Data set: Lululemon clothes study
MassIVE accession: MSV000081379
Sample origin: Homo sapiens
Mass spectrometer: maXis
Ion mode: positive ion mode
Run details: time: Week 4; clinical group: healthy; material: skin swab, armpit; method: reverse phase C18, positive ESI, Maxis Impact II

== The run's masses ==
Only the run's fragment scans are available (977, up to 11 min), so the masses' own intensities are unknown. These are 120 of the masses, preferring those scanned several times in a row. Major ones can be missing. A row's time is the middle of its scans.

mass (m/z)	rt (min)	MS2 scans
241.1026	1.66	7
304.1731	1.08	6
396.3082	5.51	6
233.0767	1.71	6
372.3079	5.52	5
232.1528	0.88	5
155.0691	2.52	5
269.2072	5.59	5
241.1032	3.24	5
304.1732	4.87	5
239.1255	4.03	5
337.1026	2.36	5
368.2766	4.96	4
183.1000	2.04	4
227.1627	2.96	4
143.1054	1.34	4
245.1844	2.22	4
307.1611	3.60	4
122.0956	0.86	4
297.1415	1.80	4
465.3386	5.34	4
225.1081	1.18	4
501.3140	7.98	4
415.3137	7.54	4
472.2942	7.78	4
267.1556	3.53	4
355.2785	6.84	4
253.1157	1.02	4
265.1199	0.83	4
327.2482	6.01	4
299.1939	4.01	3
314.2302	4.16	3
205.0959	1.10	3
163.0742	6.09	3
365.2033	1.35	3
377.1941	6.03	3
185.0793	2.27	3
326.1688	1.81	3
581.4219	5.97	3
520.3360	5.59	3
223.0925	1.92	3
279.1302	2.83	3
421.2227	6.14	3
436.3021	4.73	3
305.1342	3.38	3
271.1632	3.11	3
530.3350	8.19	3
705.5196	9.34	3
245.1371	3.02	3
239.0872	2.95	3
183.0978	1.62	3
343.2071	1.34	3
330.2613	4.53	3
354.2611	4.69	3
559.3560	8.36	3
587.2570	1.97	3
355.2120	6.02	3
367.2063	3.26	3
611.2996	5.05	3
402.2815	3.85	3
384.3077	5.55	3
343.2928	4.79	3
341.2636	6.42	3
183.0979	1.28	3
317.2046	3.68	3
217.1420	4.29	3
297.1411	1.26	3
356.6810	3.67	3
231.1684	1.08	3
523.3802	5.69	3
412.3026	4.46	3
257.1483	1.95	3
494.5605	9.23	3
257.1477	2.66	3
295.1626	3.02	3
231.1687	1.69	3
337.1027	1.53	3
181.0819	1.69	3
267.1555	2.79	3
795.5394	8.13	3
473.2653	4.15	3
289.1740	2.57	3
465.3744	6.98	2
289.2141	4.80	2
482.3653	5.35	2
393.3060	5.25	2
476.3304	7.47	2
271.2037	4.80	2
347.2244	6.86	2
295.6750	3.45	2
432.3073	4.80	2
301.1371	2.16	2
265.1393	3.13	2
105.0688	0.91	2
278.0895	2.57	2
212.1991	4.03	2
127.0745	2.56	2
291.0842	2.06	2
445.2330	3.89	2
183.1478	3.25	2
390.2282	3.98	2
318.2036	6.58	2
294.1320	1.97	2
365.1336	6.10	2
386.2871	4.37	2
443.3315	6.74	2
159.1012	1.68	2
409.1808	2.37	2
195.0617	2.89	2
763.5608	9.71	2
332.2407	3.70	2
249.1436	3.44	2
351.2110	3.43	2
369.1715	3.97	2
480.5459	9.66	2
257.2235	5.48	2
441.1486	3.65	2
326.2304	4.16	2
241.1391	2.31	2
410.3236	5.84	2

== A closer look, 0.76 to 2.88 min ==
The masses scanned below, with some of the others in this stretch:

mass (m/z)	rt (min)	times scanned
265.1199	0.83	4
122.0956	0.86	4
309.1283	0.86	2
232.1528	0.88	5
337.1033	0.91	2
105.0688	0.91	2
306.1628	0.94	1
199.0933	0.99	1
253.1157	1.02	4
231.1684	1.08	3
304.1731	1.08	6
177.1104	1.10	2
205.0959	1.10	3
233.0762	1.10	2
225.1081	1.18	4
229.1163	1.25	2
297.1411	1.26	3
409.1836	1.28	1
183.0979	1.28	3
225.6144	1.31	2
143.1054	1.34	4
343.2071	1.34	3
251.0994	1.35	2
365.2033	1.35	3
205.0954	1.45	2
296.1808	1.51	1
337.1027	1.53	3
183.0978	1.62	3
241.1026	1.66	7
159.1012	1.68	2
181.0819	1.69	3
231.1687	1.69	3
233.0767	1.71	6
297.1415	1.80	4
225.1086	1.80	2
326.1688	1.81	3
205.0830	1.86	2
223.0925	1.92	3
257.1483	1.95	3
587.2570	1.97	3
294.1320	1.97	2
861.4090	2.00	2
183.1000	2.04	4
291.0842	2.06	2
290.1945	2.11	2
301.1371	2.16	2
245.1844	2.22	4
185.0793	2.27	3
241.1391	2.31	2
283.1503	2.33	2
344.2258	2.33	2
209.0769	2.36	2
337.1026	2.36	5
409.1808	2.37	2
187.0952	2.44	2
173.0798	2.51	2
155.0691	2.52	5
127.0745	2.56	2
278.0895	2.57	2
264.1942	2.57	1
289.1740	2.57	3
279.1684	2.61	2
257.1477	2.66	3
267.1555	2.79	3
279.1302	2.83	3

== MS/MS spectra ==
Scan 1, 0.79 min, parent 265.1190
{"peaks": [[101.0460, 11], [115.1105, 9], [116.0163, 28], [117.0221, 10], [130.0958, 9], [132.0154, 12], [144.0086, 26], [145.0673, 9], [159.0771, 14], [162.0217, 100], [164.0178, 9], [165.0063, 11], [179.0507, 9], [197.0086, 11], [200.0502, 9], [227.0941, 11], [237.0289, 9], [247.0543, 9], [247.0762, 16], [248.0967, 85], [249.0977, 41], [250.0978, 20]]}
Tentative composition C10H21N2O4S+. A better scan would help confirm this. Estimated probability 0.78.
Peak assignments: 115.1105: C7H15O+; 116.0163: C4H6NOS+; 145.0673: C7H13OS+; 159.0771: C6H11N2O3+; 162.0217: C5H8NO3S+; 248.0967: C10H18NO4S+

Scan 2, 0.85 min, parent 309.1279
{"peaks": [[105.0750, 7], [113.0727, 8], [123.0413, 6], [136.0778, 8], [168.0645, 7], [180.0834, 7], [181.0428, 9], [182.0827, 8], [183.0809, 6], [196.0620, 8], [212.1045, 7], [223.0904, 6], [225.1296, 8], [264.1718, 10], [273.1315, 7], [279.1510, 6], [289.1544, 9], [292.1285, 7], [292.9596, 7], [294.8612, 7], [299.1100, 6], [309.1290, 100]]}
Tentative composition C14H22NaO6+. This ion alone may not settle the call.

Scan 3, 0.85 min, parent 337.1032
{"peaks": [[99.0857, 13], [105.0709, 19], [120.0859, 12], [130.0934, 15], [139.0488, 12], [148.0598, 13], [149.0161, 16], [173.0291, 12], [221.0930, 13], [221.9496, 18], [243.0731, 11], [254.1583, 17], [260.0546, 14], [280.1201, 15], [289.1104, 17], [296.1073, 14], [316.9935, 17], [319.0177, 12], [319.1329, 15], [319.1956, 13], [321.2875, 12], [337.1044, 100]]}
Tentative composition C18H18NaO5+. This ion alone may not settle the call. Much of the strong signal is not assigned to this ion.

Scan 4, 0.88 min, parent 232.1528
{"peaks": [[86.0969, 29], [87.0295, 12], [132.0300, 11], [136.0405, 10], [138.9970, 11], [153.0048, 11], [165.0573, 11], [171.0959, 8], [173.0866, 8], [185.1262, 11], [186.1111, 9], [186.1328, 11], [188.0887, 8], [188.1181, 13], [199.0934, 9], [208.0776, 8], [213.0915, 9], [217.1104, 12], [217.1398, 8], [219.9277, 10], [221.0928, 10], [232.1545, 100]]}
Tentative composition C11H22NO4+. A better scan would help confirm this.

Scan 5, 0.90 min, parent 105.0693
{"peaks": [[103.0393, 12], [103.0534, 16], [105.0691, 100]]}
Tentative composition C8H9+.

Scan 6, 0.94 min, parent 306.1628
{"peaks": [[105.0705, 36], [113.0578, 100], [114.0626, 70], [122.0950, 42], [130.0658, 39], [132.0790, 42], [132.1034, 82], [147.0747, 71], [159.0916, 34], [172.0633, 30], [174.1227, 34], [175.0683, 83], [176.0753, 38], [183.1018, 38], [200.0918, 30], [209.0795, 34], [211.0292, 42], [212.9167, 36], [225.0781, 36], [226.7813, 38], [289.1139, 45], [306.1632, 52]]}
Tentative composition C12H24N3O6+. A better scan would help confirm this. Estimated probability 0.69.
Peak assignments: 105.0705: C8H9+; 122.0950: C8H12N+; 130.0658: C9H8N+; 132.1034: C6H14NO2+; 147.0747: C5H11N2O3+; 159.0916: C10H11N2+; 174.1227: C7H16N3O2+; 183.1018: C10H15O3+; 200.0918: C9H14NO4+; 306.1632: C12H24N3O6+ precursor
Chance of each structure for C12H23N3O6 [M+H]+: 11% Leu-Ser-Ser, CC(C)CC(N)C(=O)NC(CO)C(=O)NC(CO)C(=O)O; 9% Ser-Ser-Ile, CCC(C)C(NC(=O)C(CO)NC(=O)C(N)CO)C(=O)O; 9% Ser-Ser-Leu, CC(C)CC(NC(=O)C(CO)NC(=O)C(N)CO)C(=O)O; 71% none of these

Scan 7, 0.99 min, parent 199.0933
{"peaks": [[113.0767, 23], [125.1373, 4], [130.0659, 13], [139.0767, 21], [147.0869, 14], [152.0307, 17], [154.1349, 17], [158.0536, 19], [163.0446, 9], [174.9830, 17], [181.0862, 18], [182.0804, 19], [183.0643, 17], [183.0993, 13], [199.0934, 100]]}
Tentative composition C8H16NaO4+. This ion alone may not settle the call.

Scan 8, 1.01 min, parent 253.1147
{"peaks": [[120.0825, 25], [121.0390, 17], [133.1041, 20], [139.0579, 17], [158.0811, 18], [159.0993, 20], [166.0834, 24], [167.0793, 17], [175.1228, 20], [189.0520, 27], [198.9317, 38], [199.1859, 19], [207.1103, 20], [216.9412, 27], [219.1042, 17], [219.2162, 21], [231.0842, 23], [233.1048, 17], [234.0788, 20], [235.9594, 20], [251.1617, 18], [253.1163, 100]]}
Neutral losses: CH2O2 to 207.1103. No formula scored well. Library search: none.

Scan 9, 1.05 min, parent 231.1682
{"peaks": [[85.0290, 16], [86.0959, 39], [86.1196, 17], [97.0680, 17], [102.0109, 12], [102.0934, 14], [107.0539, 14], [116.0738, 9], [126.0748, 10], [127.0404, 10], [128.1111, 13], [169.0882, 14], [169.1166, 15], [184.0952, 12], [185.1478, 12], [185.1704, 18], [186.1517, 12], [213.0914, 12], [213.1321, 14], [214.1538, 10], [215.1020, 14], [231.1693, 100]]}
Tentative composition C11H23N2O3+. A better scan would help confirm this.

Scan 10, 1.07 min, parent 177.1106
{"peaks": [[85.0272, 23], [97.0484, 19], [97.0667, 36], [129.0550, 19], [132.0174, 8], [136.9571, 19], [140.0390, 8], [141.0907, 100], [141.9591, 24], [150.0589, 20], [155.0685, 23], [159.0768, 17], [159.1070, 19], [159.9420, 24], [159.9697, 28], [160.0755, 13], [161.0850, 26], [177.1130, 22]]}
The ion is C8H17O4+. A better scan would help confirm this.

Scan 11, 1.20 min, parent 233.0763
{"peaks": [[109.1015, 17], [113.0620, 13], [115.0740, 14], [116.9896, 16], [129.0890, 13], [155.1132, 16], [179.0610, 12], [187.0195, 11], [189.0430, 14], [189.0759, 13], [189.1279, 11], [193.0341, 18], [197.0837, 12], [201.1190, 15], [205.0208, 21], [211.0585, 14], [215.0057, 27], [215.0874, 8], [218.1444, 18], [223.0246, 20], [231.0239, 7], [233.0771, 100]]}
Tentative composition C11H14NaO4+. A better scan would help confirm this. Much of the strong signal is not assigned to this ion.

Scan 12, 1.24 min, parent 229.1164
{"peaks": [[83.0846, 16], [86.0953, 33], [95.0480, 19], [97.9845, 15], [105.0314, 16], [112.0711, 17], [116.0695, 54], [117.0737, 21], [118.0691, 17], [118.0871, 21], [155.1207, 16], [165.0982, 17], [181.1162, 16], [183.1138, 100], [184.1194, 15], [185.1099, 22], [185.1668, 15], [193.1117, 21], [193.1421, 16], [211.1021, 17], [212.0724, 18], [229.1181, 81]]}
Likely formula C10H16N2O4 ([M+H]+, ion C10H17N2O4+). Estimated probability 0.87. Class: Carboxylic acids and derivatives. A better scan would help confirm this.
Peak assignments: 83.0846: C6H11+; 86.0953: C5H12N+; 95.0480: C6H7O+; 105.0314: C2H5N2O3+; 116.0695: C5H10NO2+; 118.0871: C5H12NO2+; 183.1138: C9H15N2O2+; 229.1181: C10H17N2O4+ precursor
Chance of each structure for C10H16N2O4 [M+H]+: 28% Pyroglutamylvaline, CC(C)C(NC(=O)C1CCC(=O)N1)C(=O)O; 10% 3-(3,6-dioxo-5-propan-2-ylpiperazin-2-yl)propanoic acid, CC(C)C1NC(=O)C(CCC(=O)O)NC1=O; 62% none of these

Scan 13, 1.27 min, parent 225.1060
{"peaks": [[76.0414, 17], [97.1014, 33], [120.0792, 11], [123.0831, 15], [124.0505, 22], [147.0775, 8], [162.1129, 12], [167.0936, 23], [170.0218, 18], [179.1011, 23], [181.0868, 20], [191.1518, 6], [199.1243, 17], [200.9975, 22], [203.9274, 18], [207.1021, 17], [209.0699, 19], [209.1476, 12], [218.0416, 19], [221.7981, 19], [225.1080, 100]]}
Neutral losses: CH2O2 to 179.1011. Fragments with one fitting formula: 97.1014 C7H13+. No formula scored well. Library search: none.

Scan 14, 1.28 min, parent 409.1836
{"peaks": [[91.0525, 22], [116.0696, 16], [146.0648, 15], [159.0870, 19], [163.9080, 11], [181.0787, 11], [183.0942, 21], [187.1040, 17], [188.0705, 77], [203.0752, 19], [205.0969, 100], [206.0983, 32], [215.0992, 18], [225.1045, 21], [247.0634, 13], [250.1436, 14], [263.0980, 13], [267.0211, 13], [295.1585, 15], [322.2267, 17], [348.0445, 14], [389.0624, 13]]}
Tentative composition C22H25N4O4+. A better scan would help confirm this. Estimated probability 0.82.
Peak assignments: 91.0525: C7H7+; 116.0696: C5H10NO2+; 159.0870: C5H11N4O2+; 188.0705: C11H10NO2+; 203.0752: C6H11N4O4+; 205.0969: C11H13N2O2+; 225.1045: C14H13N2O+; 250.1436: C14H20NO3+; 295.1585: C17H19N4O+

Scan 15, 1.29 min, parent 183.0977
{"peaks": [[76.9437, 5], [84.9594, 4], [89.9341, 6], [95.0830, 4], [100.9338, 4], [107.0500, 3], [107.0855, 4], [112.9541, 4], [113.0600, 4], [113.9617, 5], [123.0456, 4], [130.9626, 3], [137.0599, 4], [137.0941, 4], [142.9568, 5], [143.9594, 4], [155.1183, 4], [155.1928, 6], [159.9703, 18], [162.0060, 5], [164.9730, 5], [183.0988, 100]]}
Reads as inorganic or metal-containing ion. A better scan would help confirm this. Estimated probability 0.78.

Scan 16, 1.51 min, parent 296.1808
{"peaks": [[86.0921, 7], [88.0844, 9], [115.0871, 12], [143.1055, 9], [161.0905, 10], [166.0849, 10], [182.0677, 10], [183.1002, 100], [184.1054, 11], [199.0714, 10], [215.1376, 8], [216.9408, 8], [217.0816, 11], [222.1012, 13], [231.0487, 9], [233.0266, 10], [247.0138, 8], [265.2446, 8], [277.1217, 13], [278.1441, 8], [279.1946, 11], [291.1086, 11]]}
Fragments with one fitting formula: 161.0905 C6H13N2O3+, 115.0871 C5H11N2O+. No formula scored well. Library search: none.

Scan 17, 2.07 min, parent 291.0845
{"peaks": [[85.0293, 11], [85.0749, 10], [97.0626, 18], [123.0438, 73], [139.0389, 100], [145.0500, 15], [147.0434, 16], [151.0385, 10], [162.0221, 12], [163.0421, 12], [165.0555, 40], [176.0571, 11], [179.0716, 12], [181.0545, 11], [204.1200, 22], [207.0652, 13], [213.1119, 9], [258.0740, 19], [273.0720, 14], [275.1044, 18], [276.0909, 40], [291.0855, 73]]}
The ion is C15H15O6+. Estimated probability 0.99. Class: Flavonoids.
Peak assignments: 85.0293: C4H5O2+; 123.0438: C7H7O2+; 139.0389: C7H7O3+; 145.0500: C6H9O4+; 147.0434: C9H7O2+; 151.0385: C8H7O3+; 165.0555: C9H9O3+; 179.0716: C10H11O3+; 207.0652: C11H11O4+; 291.0855: C15H15O6+ precursor
Chance of each structure for C15H14O6 [M+H]+: 25% epicatechin, Oc1cc(O)c2c(c1)OC(c1ccc(O)c(O)c1)C(O)C2; 5% 2-(2,3-dihydroxyphenyl)-3,4-dihydro-2H-chromene-3,5,7-triol, Oc1cc(O)c2c(c1)OC(c1cccc(O)c1O)C(O)C2; 70% none of these

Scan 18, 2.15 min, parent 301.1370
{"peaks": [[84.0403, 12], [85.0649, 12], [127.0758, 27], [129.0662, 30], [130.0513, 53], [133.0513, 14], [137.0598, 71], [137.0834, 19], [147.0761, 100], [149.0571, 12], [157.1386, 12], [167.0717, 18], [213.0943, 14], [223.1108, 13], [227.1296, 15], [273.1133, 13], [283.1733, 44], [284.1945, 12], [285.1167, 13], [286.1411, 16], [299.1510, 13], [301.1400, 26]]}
Tentative composition C13H21N2O6+. A better scan would help confirm this. Estimated probability 0.73.
Peak assignments: 85.0649: C5H9O+; 127.0758: C7H11O2+; 129.0662: C5H9N2O2+; 130.0513: C5H8NO3+; 133.0513: C5H9O4+; 137.0598: C8H9O2+; 147.0761: C5H11N2O3+; 149.0571: C4H9N2O4+; 167.0717: C9H11O3+; 227.1296: C12H19O4+; 301.1400: C13H21N2O6+ precursor

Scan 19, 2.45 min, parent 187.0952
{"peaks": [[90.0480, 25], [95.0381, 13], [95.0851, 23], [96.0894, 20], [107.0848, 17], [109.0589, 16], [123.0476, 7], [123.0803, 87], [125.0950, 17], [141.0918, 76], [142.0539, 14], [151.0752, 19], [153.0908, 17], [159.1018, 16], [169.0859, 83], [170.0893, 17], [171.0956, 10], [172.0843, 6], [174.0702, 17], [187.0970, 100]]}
The ion is C9H15O4+. Estimated probability 0.98.
Peak assignments: 95.0851: C7H11+; 107.0848: C8H11+; 123.0803: C8H11O+; 125.0950: C8H13O+; 141.0918: C8H13O2+; 151.0752: C9H11O2+; 159.1018: C8H15O3+; 169.0859: C9H13O3+; 187.0970: C9H15O4+ precursor

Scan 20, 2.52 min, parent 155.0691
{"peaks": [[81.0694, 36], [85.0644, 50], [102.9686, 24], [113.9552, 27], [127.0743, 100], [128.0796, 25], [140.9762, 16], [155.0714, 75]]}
The ion is C8H11O3+. Estimated probability 1.00.
Peak assignments: 81.0694: C6H9+; 85.0644: C5H9O+; 127.0743: C7H11O2+; 155.0714: C8H11O3+ precursor

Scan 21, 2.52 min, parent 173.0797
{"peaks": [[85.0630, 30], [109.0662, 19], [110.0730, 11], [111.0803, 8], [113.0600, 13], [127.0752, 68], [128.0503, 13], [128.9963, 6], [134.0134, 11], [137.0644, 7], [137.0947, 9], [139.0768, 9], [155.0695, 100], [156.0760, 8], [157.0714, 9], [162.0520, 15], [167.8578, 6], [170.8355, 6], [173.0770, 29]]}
Likely formula C8H12O4 ([M+H]+, ion C8H13O4+). Estimated probability 0.94.
Peak assignments: 85.0630: C5H9O+; 109.0662: C7H9O+; 111.0803: C7H11O+; 113.0600: C6H9O2+; 127.0752: C7H11O2+; 155.0695: C8H11O3+

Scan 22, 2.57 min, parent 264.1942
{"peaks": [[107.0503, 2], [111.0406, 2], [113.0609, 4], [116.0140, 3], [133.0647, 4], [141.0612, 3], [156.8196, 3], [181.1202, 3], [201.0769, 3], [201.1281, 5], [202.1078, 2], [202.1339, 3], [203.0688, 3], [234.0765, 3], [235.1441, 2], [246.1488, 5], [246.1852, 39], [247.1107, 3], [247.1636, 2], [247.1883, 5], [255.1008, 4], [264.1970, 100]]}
Likely formula C16H25NO2 ([M+H]+, ion C16H26NO2+). Estimated probability 0.77.
Peak assignments: 107.0503: C7H7O+; 113.0609: C6H9O2+; 133.0647: C9H9O+; 181.1202: C11H17O2+; 201.1281: C14H17O+; 246.1852: C16H24NO+; 264.1970: C16H26NO2+ precursor

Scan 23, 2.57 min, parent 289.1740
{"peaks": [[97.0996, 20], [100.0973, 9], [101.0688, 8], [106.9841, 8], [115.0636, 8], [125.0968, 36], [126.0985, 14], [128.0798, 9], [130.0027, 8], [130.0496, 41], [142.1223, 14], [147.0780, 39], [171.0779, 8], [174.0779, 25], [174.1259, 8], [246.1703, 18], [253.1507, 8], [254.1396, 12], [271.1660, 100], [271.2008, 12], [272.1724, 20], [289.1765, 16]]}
Likely formula C13H24N2O5 ([M+H]+, ion C13H25N2O5+). Estimated probability 0.91. Class: Carboxylic acids and derivatives.
Peak assignments: 97.0996: C7H13+; 125.0968: C8H13O+; 130.0496: C5H8NO3+; 142.1223: C8H16NO+; 147.0780: C5H11N2O3+; 171.0779: C7H11N2O3+; 174.0779: C7H12NO4+; 246.1703: C12H24NO4+; 254.1396: C13H20NO4+; 271.1660: C13H23N2O4+; 289.1765: C13H25N2O5+ precursor
Chance of each structure for C13H24N2O5 [M+H]+: 17% 5-amino-2-(3-hydroxyoctanoylamino)-5-oxopentanoic acid, CCCCCC(O)CC(=O)NC(CCC(N)=O)C(=O)O (in silico); 6% CCCCC(C)(O)CC(=O)NC(CCC(N)=O)C(=O)O; 77% none of these

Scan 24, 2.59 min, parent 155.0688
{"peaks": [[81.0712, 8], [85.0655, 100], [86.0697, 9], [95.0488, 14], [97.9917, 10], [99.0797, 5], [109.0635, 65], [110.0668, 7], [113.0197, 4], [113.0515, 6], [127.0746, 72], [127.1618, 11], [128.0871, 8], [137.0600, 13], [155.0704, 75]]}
Appears at about the same time as scan 21, and together they fit one molecule, C8H12O4, as [M+H]+ there and [M+H-H2O]+ here. So this ion is probably C8H11O3+.
Peak assignments: 81.0712: C6H9+; 85.0655: C5H9O+; 95.0488: C6H7O+; 99.0797: C6H11O+; 109.0635: C7H9O+; 127.0746: C7H11O2+; 137.0600: C8H9O2+; 155.0704: C8H11O3+ precursor

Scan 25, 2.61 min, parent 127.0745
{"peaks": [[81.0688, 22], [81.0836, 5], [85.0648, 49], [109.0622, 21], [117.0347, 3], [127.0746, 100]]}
Likely formula C7H10O2 ([M+H]+, ion C7H11O2+). Estimated probability 0.97.
Peak assignments: 81.0688: C6H9+; 85.0648: C5H9O+; 127.0746: C7H11O2+ precursor
Chance of each structure for C7H10O2 [M+H]+: 22% CC1CC(C)C(=O)C1=O; 9% 5,5-dimethyl-3-methylenedihydrofuran-2-one, C=C1CC(C)(C)OC1=O; 6% 3E-Hepten-2,5-dione, CCC(=O)C=CC(C)=O; 3% 4-ethenyl-3-methyloxolan-2-one, C=CC1COC(=O)C1C; 60% none of these

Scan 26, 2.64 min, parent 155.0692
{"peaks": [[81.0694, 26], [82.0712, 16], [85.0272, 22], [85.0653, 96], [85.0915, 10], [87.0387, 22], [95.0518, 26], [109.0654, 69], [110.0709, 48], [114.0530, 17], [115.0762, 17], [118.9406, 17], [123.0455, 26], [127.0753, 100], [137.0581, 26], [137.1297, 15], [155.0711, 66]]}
Comes out with scan 21, and together they fit one molecule, C8H12O4, as [M+H]+ there and [M+H-H2O]+ here. So this ion is probably C8H11O3+.
Peak assignments: 81.0694: C6H9+; 85.0272: C4H5O2+; 85.0653: C5H9O+; 109.0654: C7H9O+; 123.0455: C7H7O2+; 127.0753: C7H11O2+; 137.0581: C8H9O2+; 155.0711: C8H11O3+ precursor

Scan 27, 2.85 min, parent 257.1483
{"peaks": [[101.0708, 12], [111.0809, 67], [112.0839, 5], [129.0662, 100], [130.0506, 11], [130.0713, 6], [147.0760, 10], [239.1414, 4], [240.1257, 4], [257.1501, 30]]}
Likely formula C12H20N2O4 ([M+H]+, ion C12H21N2O4+). Estimated probability 0.96. Class: Carboxylic acids and derivatives.
Peak assignments: 101.0708: C4H9N2O+; 111.0809: C7H11O+; 129.0662: C5H9N2O2+; 130.0506: C5H8NO3+; 147.0760: C5H11N2O3+; 240.1257: C12H18NO4+; 257.1501: C12H21N2O4+ precursor

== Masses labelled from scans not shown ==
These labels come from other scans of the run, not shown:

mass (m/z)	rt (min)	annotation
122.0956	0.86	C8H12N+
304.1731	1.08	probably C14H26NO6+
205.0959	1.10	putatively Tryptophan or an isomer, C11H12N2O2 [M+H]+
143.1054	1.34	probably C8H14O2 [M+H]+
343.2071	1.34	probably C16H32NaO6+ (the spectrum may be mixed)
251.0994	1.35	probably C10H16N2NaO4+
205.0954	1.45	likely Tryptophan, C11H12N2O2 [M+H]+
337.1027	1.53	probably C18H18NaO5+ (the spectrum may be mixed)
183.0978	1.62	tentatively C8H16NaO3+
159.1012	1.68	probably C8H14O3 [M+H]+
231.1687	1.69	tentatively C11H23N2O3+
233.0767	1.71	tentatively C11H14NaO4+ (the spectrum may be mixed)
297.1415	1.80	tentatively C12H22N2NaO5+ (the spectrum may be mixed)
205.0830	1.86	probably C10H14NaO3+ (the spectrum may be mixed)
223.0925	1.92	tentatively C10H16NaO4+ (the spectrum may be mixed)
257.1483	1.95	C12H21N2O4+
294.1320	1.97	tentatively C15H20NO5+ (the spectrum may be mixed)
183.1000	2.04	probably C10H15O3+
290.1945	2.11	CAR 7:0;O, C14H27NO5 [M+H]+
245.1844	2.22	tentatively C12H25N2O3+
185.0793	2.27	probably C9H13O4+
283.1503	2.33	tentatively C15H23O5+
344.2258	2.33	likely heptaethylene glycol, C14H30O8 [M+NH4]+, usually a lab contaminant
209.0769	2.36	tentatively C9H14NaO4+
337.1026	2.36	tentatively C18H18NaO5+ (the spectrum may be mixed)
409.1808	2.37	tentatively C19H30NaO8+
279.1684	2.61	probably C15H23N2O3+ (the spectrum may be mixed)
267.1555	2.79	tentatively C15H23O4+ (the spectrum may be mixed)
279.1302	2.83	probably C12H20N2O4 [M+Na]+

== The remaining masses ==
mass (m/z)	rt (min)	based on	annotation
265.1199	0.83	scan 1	tentatively C10H21N2O4S+
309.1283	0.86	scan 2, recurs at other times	tentatively C14H22NaO6+ (perhaps background, or a peak's tail)
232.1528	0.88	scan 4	tentatively C11H22NO4+
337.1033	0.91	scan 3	tentatively C18H18NaO5+ (the spectrum may be mixed)
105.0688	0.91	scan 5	tentatively C8H9+
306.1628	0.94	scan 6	tentatively C12H24N3O6+
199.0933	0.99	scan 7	tentatively C8H16NaO4+
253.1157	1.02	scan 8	unknown
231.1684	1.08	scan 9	tentatively C11H23N2O3+
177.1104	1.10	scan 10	probably C8H17O4+
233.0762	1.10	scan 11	tentatively C11H14NaO4+ (the spectrum may be mixed)
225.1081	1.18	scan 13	unknown
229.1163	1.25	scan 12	probably C10H16N2O4 [M+H]+
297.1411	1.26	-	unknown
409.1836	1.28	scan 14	tentatively C22H25N4O4+
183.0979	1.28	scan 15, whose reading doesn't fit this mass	unknown
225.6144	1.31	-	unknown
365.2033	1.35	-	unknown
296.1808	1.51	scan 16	unknown
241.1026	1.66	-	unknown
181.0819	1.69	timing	probably [M+Na]+ of the molecule that gives 159.1012 (C8H14O3)
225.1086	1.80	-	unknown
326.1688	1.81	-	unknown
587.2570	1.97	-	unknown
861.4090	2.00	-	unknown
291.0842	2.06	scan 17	C15H15O6+
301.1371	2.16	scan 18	tentatively C13H21N2O6+
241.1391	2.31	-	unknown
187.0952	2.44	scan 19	C9H15O4+
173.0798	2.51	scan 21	probably C8H12O4 [M+H]+
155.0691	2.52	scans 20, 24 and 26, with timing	probably [M+H-H2O]+ of the molecule that gives 173.0798 (C8H12O4)
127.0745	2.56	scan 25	probably C7H10O2 [M+H]+
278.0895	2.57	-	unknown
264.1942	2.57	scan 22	probably C16H25NO2 [M+H]+
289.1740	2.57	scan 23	probably C13H24N2O5 [M+H]+
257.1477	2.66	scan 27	probably C12H20N2O4 [M+H]+

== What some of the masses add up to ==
- At 1.68 min, 2 masses probably come from one molecule, C8H14O3: 159.1012 [M+H]+ and 181.0819 [M+Na]+.
- At 2.51 min, 2 masses probably come from one molecule, C8H12O4: 173.0798 [M+H]+ and 155.0691 [M+H-H2O]+.